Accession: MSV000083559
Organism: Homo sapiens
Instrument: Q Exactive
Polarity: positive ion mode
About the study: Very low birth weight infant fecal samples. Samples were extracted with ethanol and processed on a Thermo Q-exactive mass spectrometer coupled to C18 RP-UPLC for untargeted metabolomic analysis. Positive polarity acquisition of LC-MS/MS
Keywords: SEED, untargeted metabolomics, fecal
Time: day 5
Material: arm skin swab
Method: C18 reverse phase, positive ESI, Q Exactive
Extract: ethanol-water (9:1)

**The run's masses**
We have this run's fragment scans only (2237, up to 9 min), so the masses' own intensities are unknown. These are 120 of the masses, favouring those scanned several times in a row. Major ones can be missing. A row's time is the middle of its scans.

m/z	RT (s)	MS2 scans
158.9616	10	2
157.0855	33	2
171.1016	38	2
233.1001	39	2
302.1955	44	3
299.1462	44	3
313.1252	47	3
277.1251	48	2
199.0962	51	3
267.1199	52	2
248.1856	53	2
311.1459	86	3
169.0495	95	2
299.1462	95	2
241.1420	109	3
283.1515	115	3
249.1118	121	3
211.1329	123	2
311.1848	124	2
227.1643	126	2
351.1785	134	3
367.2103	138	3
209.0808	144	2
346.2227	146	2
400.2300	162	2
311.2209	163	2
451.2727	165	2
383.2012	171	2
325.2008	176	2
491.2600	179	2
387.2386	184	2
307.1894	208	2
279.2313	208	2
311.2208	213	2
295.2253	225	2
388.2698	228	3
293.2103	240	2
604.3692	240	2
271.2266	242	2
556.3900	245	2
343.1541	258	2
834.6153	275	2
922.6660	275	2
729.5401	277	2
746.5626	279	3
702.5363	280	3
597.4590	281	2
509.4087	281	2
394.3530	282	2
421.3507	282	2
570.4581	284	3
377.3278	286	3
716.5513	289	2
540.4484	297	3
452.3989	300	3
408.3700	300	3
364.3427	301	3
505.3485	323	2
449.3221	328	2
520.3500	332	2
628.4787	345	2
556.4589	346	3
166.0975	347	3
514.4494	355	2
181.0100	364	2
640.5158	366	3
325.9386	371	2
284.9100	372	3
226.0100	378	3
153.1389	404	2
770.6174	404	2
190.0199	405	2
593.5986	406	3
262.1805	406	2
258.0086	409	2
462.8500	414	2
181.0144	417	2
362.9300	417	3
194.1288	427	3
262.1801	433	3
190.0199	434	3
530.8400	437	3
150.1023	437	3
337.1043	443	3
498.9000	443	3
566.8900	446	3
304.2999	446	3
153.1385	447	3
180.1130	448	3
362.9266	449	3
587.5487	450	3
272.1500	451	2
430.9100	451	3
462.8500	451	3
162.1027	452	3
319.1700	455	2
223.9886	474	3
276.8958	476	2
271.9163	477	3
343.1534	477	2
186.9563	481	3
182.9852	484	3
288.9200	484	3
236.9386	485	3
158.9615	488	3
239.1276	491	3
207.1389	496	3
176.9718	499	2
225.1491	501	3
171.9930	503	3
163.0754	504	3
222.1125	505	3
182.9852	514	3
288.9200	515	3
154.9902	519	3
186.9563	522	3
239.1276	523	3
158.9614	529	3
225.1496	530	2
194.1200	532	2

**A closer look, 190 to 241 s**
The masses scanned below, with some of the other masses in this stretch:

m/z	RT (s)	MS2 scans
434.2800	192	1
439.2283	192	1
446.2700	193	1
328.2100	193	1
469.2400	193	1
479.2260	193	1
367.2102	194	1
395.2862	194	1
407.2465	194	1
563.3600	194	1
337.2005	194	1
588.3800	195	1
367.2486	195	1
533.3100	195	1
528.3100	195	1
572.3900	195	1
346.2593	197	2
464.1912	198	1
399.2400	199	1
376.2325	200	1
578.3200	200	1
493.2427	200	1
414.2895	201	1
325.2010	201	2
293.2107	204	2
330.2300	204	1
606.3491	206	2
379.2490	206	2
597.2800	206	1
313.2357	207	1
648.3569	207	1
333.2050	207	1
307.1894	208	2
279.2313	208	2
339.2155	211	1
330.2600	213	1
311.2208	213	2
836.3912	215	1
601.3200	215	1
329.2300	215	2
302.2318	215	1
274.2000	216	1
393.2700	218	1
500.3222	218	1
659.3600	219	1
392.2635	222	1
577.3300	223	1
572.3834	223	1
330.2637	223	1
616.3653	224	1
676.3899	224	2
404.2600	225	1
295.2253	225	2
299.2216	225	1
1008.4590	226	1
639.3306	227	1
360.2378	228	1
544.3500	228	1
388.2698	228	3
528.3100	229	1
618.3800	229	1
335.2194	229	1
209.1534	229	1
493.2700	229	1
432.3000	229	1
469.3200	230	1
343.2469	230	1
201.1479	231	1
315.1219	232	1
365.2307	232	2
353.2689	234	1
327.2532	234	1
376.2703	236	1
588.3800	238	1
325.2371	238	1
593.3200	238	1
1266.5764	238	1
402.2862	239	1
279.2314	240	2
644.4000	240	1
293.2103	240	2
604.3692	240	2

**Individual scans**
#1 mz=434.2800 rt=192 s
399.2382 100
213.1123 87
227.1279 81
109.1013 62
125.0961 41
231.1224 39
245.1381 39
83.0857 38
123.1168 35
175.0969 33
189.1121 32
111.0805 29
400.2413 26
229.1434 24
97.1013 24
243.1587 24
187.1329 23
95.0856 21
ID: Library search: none. Formula: undetermined. Low-mass fragments fit 123.1168 C9H15+, 109.1013 C8H13+, 97.1013 C7H13+, 95.0856 C7H11+, 83.0857 C6H11+.

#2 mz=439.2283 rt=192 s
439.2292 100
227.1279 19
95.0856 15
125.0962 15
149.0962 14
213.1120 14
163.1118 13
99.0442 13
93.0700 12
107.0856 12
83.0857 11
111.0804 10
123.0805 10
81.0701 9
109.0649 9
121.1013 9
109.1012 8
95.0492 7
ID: Likely formula C21H36O8 ([M+Na]+, ion C21H36NaO8+). A better scan would help confirm this. Estimated probability 0.83.
Fragment ions:
81.0701 = C6H9+
83.0857 = C6H11+
93.0700 = C7H9+
95.0492 = C6H7O+
95.0856 = C7H11+
99.0442 = C5H7O2+
107.0856 = C8H11+
109.0649 = C7H9O+
109.1012 = C8H13+
111.0804 = C7H11O+
149.0962 = C10H13O+
163.1118 = C11H15O+
213.1120 = C11H17O4+
227.1279 = C12H19O4+
439.2292 = precursor

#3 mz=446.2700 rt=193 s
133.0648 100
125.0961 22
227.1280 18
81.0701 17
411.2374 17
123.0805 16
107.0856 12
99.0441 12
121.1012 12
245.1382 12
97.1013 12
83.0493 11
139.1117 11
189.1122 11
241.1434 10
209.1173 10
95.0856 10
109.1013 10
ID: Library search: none. Formula: undetermined. Low-mass fragments fit 109.1013 C8H13+, 107.0856 C8H11+, 97.1013 C7H13+, 95.0856 C7H11+, 81.0701 C6H9+.

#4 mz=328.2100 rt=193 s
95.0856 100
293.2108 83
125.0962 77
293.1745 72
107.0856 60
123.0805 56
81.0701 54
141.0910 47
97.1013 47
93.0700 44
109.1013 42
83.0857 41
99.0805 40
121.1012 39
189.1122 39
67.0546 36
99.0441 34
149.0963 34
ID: Best ion formula, uncertain: C17H30NO5+. Estimated probability 0.59.
Fragment ions:
67.0546 = C5H7+
81.0701 = C6H9+
83.0857 = C6H11+
93.0700 = C7H9+
95.0856 = C7H11+
97.1013 = C7H13+
99.0441 = C5H7O2+
99.0805 = C6H11O+
107.0856 = C8H11+
109.1013 = C8H13+
141.0910 = C8H13O2+ loss of C9H17NO3
149.0963 = C10H13O+ loss of C7H17NO4
189.1122 = C9H17O4+ loss of C8H13NO
293.1745 = C17H25O4+ loss of H2O + NH3

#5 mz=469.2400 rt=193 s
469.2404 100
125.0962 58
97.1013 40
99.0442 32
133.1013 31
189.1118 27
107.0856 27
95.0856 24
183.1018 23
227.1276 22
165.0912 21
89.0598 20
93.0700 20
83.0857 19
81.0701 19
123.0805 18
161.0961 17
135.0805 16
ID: Best ion formula, uncertain: C22H38NaO9+. Estimated probability 0.65.
Fragment ions:
81.0701 = C6H9+
83.0857 = C6H11+
89.0598 = C4H9O2+
93.0700 = C7H9+
95.0856 = C7H11+
97.1013 = C7H13+
99.0442 = C5H7O2+
107.0856 = C8H11+
133.1013 = C10H13+
135.0805 = C9H11O+
161.0961 = C11H13O+
165.0912 = C10H13O2+
183.1018 = C10H15O3+
189.1118 = C9H17O4+
227.1276 = C12H19O4+
469.2404 = precursor

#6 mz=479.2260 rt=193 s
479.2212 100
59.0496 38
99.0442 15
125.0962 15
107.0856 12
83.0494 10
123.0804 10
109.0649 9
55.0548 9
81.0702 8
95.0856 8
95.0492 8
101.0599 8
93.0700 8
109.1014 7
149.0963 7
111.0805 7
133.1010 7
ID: Best ion formula, uncertain: C23H36NaO9+. This ion alone may not settle the call. Estimated probability 0.81.
Fragment ions:
55.0548 = C4H7+
59.0496 = C3H7O+
81.0702 = C6H9+
83.0494 = C5H7O+
93.0700 = C7H9+
95.0492 = C6H7O+
95.0856 = C7H11+
99.0442 = C5H7O2+
101.0599 = C5H9O2+
107.0856 = C8H11+
109.0649 = C7H9O+
109.1014 = C8H13+
111.0805 = C7H11O+
133.1010 = C10H13+
149.0963 = C10H13O+
479.2212 = precursor

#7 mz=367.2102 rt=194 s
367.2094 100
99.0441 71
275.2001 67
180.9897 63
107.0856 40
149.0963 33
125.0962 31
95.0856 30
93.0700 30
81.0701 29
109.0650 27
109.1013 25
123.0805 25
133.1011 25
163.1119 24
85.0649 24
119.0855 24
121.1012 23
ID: Best ion formula, uncertain: C20H31O6+. A better scan would help confirm this. Estimated probability 0.83.
Fragment ions:
81.0701 = C6H9+
85.0649 = C5H9O+
93.0700 = C7H9+
95.0856 = C7H11+
99.0441 = C5H7O2+
107.0856 = C8H11+
109.0650 = C7H9O+
109.1013 = C8H13+
119.0855 = C9H11+
133.1011 = C10H13+
149.0963 = C10H13O+
163.1119 = C11H15O+
275.2001 = C18H27O2+ loss of C2H4O4
367.2094 = precursor

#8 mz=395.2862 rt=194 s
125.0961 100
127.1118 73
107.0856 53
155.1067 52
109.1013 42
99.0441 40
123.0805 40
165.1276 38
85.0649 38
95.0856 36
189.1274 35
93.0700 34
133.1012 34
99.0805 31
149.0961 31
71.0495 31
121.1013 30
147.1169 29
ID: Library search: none. Formula: undetermined. Low-mass fragments fit 147.1169 C11H15+, 133.1012 C10H13+, 109.1013 C8H13+, 107.0856 C8H11+, 95.0856 C7H11+, 93.0700 C7H9+.

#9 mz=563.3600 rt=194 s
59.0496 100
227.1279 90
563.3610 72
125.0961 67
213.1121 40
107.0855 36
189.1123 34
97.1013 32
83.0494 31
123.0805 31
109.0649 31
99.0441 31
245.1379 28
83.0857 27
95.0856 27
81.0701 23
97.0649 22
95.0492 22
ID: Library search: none. Tentative formulas, best first: C32H51O8+ 0.19. Low-mass fragments fit 107.0855 C8H11+, 97.1013 C7H13+, 95.0856 C7H11+, 83.0857 C6H11+, 81.0701 C6H9+, 59.0496 C3H7O+.

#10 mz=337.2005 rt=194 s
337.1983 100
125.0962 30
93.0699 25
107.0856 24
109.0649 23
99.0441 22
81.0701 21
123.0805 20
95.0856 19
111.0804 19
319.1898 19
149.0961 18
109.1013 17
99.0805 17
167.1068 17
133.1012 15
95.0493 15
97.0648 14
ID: Composition C19H29O5+; not identified further. A better scan would help confirm this. Estimated probability 0.93.
Fragment ions:
81.0701 = C6H9+
93.0699 = C7H9+
95.0493 = C6H7O+
95.0856 = C7H11+
97.0648 = C6H9O+
99.0441 = C5H7O2+
99.0805 = C6H11O+
107.0856 = C8H11+
109.0649 = C7H9O+
109.1013 = C8H13+
111.0804 = C7H11O+
133.1012 = C10H13+
149.0961 = C10H13O+ loss of C9H16O4
167.1068 = C10H15O2+ loss of C9H14O3
319.1898 = C19H27O4+ loss of H2O
337.1983 = precursor

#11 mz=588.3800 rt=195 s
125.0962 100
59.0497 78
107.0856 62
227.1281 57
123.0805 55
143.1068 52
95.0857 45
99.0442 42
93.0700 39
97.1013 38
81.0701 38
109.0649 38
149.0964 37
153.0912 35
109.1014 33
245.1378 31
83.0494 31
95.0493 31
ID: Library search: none. Tentative formulas, best first: C34H55NO5P+ 0.12. Low-mass fragments fit 109.1014 C8H13+, 107.0856 C8H11+, 97.1013 C7H13+, 95.0857 C7H11+, 93.0700 C7H9+, 81.0701 C6H9+, 59.0497 C3H7O+.

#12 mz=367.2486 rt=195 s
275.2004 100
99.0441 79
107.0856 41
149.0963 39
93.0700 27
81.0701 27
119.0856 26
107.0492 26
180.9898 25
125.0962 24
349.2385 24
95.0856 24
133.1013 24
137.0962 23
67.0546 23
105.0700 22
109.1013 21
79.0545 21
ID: Tentatively the lipid MG 18:4;O (C21H34O5, [M+H]+). Estimated probability 0.68.
Fragment ions:
67.0546 = C5H7+
79.0545 = C6H7+
81.0701 = C6H9+
93.0700 = C7H9+
95.0856 = C7H11+
99.0441 = C5H7O2+
105.0700 = C8H9+
107.0492 = C7H7O+
107.0856 = C8H11+
109.1013 = C8H13+
119.0856 = C9H11+
133.1013 = C10H13+
137.0962 = C9H13O+
149.0963 = C10H13O+
275.2004 = C18H27O2+ loss of C3H8O3
349.2385 = C21H33O4+ loss of H2O

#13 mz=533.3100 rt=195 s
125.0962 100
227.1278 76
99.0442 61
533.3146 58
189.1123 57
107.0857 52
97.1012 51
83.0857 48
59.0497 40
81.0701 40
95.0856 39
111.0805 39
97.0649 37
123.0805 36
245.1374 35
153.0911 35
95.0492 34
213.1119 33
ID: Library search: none. Tentative formulas, best first: C30H45O8+ 0.34. Low-mass fragments fit 107.0857 C8H11+, 97.1012 C7H13+, 95.0856 C7H11+, 83.0857 C6H11+, 81.0701 C6H9+, 59.0497 C3H7O+.

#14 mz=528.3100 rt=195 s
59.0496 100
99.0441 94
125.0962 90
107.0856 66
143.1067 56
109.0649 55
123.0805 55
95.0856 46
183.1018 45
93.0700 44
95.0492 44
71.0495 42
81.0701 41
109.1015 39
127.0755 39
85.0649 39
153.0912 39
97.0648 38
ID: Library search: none. Tentative formulas, best first: C34H42NO4+ 0.26; C27H47NO7P+ 0.22. Low-mass fragments fit 109.1015 C8H13+, 107.0856 C8H11+, 95.0856 C7H11+, 93.0700 C7H9+, 81.0701 C6H9+, 59.0496 C3H7O+.

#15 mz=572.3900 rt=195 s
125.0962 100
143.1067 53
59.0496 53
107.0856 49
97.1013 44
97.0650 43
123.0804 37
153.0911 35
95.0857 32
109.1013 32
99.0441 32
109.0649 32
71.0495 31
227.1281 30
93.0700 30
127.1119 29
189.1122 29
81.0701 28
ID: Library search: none. Tentative formulas, best first: C29H54N3O8+ 0.09. Low-mass fragments fit 109.1013 C8H13+, 107.0856 C8H11+, 97.1013 C7H13+, 95.0857 C7H11+, 93.0700 C7H9+, 81.0701 C6H9+, 59.0496 C3H7O+.

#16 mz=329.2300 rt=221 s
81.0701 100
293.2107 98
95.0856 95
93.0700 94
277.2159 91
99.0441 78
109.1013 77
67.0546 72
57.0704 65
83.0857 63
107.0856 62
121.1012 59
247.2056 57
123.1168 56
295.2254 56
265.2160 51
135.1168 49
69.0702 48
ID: Likely formula C18H32O5 ([M+H]+, ion C18H33O5+). Estimated probability 0.89.
Fragment ions:
57.0704 = C4H9+
67.0546 = C5H7+
69.0702 = C5H9+
81.0701 = C6H9+
83.0857 = C6H11+
93.0700 = C7H9+
95.0856 = C7H11+
99.0441 = C5H7O2+
107.0856 = C8H11+
109.1013 = C8H13+
123.1168 = C9H15+
135.1168 = C10H15+ loss of C8H18O5
247.2056 = C17H27O+
265.2160 = C17H29O2+ loss of CH2O2 + H2O
293.2107 = C18H29O3+ loss of 2 H2O

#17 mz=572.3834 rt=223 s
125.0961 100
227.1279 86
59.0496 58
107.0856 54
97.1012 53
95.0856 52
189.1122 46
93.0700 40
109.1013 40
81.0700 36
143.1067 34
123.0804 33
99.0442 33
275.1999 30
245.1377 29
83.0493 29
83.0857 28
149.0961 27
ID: Best ion formula, uncertain: C30H54NO9+. A better scan would help confirm this. Estimated probability 0.69.
Fragment ions:
59.0496 = C3H7O+
81.0700 = C6H9+
83.0493 = C5H7O+
83.0857 = C6H11+
93.0700 = C7H9+
95.0856 = C7H11+
97.1012 = C7H13+
99.0442 = C5H7O2+
107.0856 = C8H11+
109.1013 = C8H13+
143.1067 = C8H15O2+
149.0961 = C10H13O+
189.1122 = C9H17O4+
227.1279 = C12H19O4+
245.1377 = C12H21O5+
275.1999 = C18H27O2+

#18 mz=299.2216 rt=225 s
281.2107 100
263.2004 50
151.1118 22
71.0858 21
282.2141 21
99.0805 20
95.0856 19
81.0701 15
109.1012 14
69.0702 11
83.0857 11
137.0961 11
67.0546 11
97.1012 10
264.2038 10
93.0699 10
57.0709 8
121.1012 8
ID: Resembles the [M+H-H2O]+ spectrum of FA 18:1;O2 (m/z 297.2424); the precursor differs by +O -CH2. Ion formula C17H31O4+. The link is tentative.
Fragment ions:
57.0709 = C4H9+
67.0546 = C5H7+
69.0702 = C5H9+
71.0858 = C5H11+
81.0701 = C6H9+
83.0857 = C6H11+
93.0699 = C7H9+
95.0856 = C7H11+
97.1012 = C7H13+
99.0805 = C6H11O+
109.1012 = C8H13+ loss of C9H18O4
137.0961 = C9H13O+ loss of C8H18O3
151.1118 = C10H15O+ loss of C7H16O3
263.2004 = C17H27O2+ loss of 2 H2O
281.2107 = C17H29O3+ loss of H2O

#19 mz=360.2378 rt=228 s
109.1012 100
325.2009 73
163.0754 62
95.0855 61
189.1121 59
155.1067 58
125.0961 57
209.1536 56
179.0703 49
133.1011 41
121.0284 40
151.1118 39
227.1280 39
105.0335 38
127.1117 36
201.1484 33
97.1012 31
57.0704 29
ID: Composition C18H34NO6+; not identified further. Estimated probability 0.95.
Fragment ions:
57.0704 = C4H9+
95.0855 = C7H11+
97.1012 = C7H13+
105.0335 = C7H5O+
109.1012 = C8H13+
121.0284 = C7H5O2+
127.1117 = C8H15O+
133.1011 = C10H13+
151.1118 = C10H15O+
155.1067 = C9H15O2+
163.0754 = C10H11O2+
179.0703 = C10H11O3+
189.1121 = C9H17O4+ loss of C9H17NO2
201.1484 = C11H21O3+ loss of C7H13NO3
209.1536 = C13H21O2+ loss of C5H13NO4
227.1280 = C12H19O4+ loss of C6H15NO2
325.2009 = C18H29O5+ loss of H2O + NH3

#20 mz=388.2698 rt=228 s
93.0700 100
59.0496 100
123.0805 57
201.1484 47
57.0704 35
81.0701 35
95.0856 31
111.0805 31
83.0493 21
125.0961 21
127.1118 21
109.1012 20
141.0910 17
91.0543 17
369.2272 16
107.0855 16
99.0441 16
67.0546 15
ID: Likely formula C20H34O6 ([M+NH4]+, ion C20H38NO6+). Estimated probability 0.82.
Fragment ions:
57.0704 = C4H9+
59.0496 = C3H7O+
67.0546 = C5H7+
81.0701 = C6H9+
83.0493 = C5H7O+
91.0543 = C7H7+
93.0700 = C7H9+
95.0856 = C7H11+
99.0441 = C5H7O2+
107.0855 = C8H11+
109.1012 = C8H13+
111.0805 = C7H11O+
127.1118 = C8H15O+
141.0910 = C8H13O2+
201.1484 = C11H21O3+ loss of C9H17NO3

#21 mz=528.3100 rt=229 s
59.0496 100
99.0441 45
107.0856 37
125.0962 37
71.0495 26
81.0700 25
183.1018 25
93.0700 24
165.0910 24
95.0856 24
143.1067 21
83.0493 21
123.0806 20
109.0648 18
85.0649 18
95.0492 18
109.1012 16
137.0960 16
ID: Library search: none. Tentative formulas, best first: C34H42NO4+ 0.27; C27H47NO7P+ 0.21. Low-mass fragments fit 109.1012 C8H13+, 107.0856 C8H11+, 95.0856 C7H11+, 93.0700 C7H9+, 81.0700 C6H9+, 59.0496 C3H7O+.

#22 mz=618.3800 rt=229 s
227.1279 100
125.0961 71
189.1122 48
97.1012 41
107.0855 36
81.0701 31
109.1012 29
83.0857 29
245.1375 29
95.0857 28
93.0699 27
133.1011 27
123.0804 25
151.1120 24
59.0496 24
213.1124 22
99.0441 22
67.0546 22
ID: Best ion formula, uncertain: C31H56NO11+.
Fragment ions:
59.0496 = C3H7O+
67.0546 = C5H7+
81.0701 = C6H9+
83.0857 = C6H11+
93.0699 = C7H9+
95.0857 = C7H11+
97.1012 = C7H13+
99.0441 = C5H7O2+
107.0855 = C8H11+
109.1012 = C8H13+
133.1011 = C10H13+
151.1120 = C10H15O+
189.1122 = C9H17O4+
213.1124 = C11H17O4+
227.1279 = C12H19O4+
245.1375 = C12H21O5+

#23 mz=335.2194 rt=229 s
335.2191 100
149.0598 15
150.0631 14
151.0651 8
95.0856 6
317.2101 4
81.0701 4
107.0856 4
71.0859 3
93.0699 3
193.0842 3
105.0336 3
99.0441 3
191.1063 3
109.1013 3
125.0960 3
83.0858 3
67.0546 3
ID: Likely formula C18H32O4 ([M+Na]+, ion C18H32NaO4+). Estimated probability 0.75.
Fragment ions:
67.0546 = C5H7+
71.0859 = C5H11+
81.0701 = C6H9+
83.0858 = C6H11+
93.0699 = C7H9+
95.0856 = C7H11+
99.0441 = C5H7O2+
105.0336 = C7H5O+
107.0856 = C8H11+
109.1013 = C8H13+
149.0598 = C9H9O2+
193.0842 = C9H14NaO3+ loss of C9H18O
317.2101 = C18H30NaO3+ loss of H2O
335.2191 = precursor

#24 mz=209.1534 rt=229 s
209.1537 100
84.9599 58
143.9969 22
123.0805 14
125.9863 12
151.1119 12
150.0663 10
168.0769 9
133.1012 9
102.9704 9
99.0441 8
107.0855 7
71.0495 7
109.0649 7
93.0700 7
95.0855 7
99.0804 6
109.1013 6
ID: Likely formula C13H20O2 ([M+H]+, ion C13H21O2+).

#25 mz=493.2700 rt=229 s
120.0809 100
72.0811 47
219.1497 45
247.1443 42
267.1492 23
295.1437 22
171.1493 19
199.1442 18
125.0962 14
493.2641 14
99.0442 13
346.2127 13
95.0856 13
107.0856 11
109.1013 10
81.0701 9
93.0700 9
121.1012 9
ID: Best ion formula, uncertain: C29H37N2O5+. A better scan would help confirm this. Estimated probability 0.82.
Fragment ions:
72.0811 = C4H10N+
81.0701 = C6H9+
93.0700 = C7H9+
95.0856 = C7H11+
99.0442 = C5H7O2+
107.0856 = C8H11+
109.1013 = C8H13+
120.0809 = C8H10N+
171.1493 = C9H19N2O+
199.1442 = C10H19N2O2+
219.1497 = C13H19N2O+
247.1443 = C14H19N2O2+
267.1492 = C17H19N2O+
295.1437 = C18H19N2O2+ loss of C11H18O3
346.2127 = C21H30O4+•
493.2641 = precursor

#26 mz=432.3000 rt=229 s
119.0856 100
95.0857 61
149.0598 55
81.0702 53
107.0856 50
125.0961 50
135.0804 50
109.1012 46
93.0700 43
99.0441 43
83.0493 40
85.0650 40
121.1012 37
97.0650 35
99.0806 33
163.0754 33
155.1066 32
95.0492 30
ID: Likely formula C22H38O7 ([M+NH4]+, ion C22H42NO7+). Estimated probability 0.83.
Fragment ions:
81.0702 = C6H9+
83.0493 = C5H7O+
85.0650 = C5H9O+
93.0700 = C7H9+
95.0492 = C6H7O+
95.0857 = C7H11+
97.0650 = C6H9O+
99.0441 = C5H7O2+
99.0806 = C6H11O+
107.0856 = C8H11+
109.1012 = C8H13+
119.0856 = C9H11+
135.0804 = C9H11O+
149.0598 = C9H9O2+
155.1066 = C9H15O2+
163.0754 = C10H11O2+

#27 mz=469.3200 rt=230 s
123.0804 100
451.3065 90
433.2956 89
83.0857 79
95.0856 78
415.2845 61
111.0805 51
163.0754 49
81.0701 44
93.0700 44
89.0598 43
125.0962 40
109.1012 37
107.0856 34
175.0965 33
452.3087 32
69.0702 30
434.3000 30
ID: Best ion formula, uncertain: C23H49O7S+. A better scan would help confirm this. Estimated probability 0.70.
Fragment ions:
69.0702 = C5H9+
81.0701 = C6H9+
83.0857 = C6H11+
89.0598 = C4H9O2+
93.0700 = C7H9+
95.0856 = C7H11+
107.0856 = C8H11+
109.1012 = C8H13+
111.0805 = C7H11O+
163.0754 = C10H11O2+
175.0965 = C8H15O4+
433.2956 = C23H45O5S+ loss of 2 H2O
451.3065 = C23H47O6S+ loss of H2O
Structure candidates for C23H48O7S [M+H]+, most likely first:
OCCOCCOCCOCCOCCOCCOCCCCCCCCCCCS, p=0.30
CCCCCCCCCCC(S)OCCOCCOCCOCCOCCOCCO, p=0.03
none of these, p=0.67

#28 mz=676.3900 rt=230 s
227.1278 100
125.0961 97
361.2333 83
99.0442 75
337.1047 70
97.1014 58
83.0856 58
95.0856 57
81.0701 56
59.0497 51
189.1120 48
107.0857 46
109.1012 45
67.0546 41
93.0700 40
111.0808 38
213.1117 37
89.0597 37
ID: Best ion formula, uncertain: C33H58NO13+. This ion alone may not settle the call. Estimated probability 0.57.
Fragment ions:
59.0497 = C3H7O+
67.0546 = C5H7+
81.0701 = C6H9+
83.0856 = C6H11+
89.0597 = C4H9O2+
93.0700 = C7H9+
95.0856 = C7H11+
97.1014 = C7H13+
99.0442 = C5H7O2+
107.0857 = C8H11+
109.1012 = C8H13+
111.0808 = C7H11O+
189.1120 = C9H17O4+
213.1117 = C11H17O4+
227.1278 = C12H19O4+
337.1047 = C20H17O5+

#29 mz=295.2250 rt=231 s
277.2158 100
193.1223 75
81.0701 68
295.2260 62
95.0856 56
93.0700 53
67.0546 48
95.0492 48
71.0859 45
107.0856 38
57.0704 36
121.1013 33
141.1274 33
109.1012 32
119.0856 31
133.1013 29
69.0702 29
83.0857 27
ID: Composition C18H31O3+; not identified further. Estimated probability 1.00.
Fragment ions:
57.0704 = C4H9+
67.0546 = C5H7+
69.0702 = C5H9+
71.0859 = C5H11+
81.0701 = C6H9+
83.0857 = C6H11+
93.0700 = C7H9+
95.0492 = C6H7O+
95.0856 = C7H11+
107.0856 = C8H11+ loss of C10H20O3
109.1012 = C8H13+ loss of C10H18O3
119.0856 = C9H11+ loss of C9H20O3
133.1013 = C10H13+ loss of C8H18O3
141.1274 = C9H17O+ loss of C9H14O2
193.1223 = C12H17O2+ loss of C6H14O
277.2158 = C18H29O2+ loss of H2O
295.2260 = precursor

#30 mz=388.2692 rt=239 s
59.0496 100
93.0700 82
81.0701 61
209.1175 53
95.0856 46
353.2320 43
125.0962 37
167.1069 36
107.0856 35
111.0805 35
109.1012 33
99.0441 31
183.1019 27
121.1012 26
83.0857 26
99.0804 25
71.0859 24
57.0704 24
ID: Best ion formula, uncertain: C20H38NO6+. Estimated probability 0.56.
Fragment ions:
57.0704 = C4H9+
59.0496 = C3H7O+
71.0859 = C5H11+
81.0701 = C6H9+
83.0857 = C6H11+
93.0700 = C7H9+
95.0856 = C7H11+
99.0441 = C5H7O2+
99.0804 = C6H11O+
107.0856 = C8H11+
109.1012 = C8H13+
111.0805 = C7H11O+
167.1069 = C10H15O2+
183.1019 = C10H15O3+
209.1175 = C12H17O3+
353.2320 = C20H33O5+ loss of H2O + NH3

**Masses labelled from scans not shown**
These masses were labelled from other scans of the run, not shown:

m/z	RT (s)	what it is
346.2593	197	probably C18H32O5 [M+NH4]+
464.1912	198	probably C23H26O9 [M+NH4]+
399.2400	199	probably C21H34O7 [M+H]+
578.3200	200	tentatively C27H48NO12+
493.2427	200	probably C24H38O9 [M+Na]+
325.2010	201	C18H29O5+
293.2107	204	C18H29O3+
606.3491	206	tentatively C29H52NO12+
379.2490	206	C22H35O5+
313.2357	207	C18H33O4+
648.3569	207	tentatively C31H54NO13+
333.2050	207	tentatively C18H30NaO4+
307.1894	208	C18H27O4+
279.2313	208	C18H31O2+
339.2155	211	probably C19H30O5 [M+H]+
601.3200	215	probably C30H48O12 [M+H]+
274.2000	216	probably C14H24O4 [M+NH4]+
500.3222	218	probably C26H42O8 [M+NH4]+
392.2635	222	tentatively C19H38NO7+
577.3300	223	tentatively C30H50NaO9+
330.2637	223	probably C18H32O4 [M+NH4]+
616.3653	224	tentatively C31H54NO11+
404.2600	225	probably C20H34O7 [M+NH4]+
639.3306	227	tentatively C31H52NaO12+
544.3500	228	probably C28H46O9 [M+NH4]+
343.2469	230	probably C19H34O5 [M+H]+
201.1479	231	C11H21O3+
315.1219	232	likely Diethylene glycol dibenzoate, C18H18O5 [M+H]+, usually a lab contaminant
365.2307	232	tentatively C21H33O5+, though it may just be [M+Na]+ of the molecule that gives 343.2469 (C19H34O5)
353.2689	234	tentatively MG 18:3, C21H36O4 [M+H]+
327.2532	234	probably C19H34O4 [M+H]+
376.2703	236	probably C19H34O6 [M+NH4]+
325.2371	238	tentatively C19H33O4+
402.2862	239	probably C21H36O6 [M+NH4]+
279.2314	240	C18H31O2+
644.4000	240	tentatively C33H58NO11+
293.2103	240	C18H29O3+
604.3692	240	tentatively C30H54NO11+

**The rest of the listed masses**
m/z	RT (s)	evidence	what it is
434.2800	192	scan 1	not assigned
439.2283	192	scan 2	probably C21H36O8 [M+Na]+
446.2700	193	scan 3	not assigned
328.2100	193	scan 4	tentatively C17H30NO5+
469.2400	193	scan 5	tentatively C22H38NaO9+
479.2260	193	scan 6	tentatively C23H36NaO9+
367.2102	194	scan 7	tentatively C20H31O6+
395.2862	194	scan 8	not assigned
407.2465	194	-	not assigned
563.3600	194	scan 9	not assigned
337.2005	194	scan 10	probably C19H29O5+
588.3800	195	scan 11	not assigned
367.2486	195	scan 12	tentatively MG 18:4;O, C21H34O5 [M+H]+
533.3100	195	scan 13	not assigned
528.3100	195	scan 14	not assigned
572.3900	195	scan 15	not assigned
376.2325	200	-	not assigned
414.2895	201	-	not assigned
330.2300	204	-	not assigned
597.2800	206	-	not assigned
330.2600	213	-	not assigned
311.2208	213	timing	probably [M+H-H2O]+ of the molecule that gives 329.2300 (C18H32O5)
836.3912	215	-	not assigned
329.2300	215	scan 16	probably C18H32O5 [M+H]+
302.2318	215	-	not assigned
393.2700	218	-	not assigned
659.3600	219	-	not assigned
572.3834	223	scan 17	tentatively C30H54NO9+
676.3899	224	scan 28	tentatively C33H58NO13+
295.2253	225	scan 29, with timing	probably [M+H-H2O]+ of the molecule that gives 330.2637 (C18H32O4)
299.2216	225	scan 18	C17H31O4+
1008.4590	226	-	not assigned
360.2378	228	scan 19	C18H34NO6+
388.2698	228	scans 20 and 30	probably C20H34O6 [M+NH4]+
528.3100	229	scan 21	not assigned
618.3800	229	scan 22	tentatively C31H56NO11+
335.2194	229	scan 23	probably C18H32O4 [M+Na]+
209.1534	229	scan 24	probably C13H20O2 [M+H]+
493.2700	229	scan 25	tentatively C29H37N2O5+
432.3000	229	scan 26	probably C22H38O7 [M+NH4]+
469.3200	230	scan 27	tentatively C23H49O7S+
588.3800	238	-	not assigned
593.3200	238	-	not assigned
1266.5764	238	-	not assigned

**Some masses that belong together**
- At 215 s, 2 masses probably come from one molecule, C18H32O5: 329.2300 [M+H]+ and 311.2208 [M+H-H2O]+.
- At 223 s, 2 masses probably come from one molecule, C18H32O4: 330.2637 [M+NH4]+ and 295.2253 [M+H-H2O]+.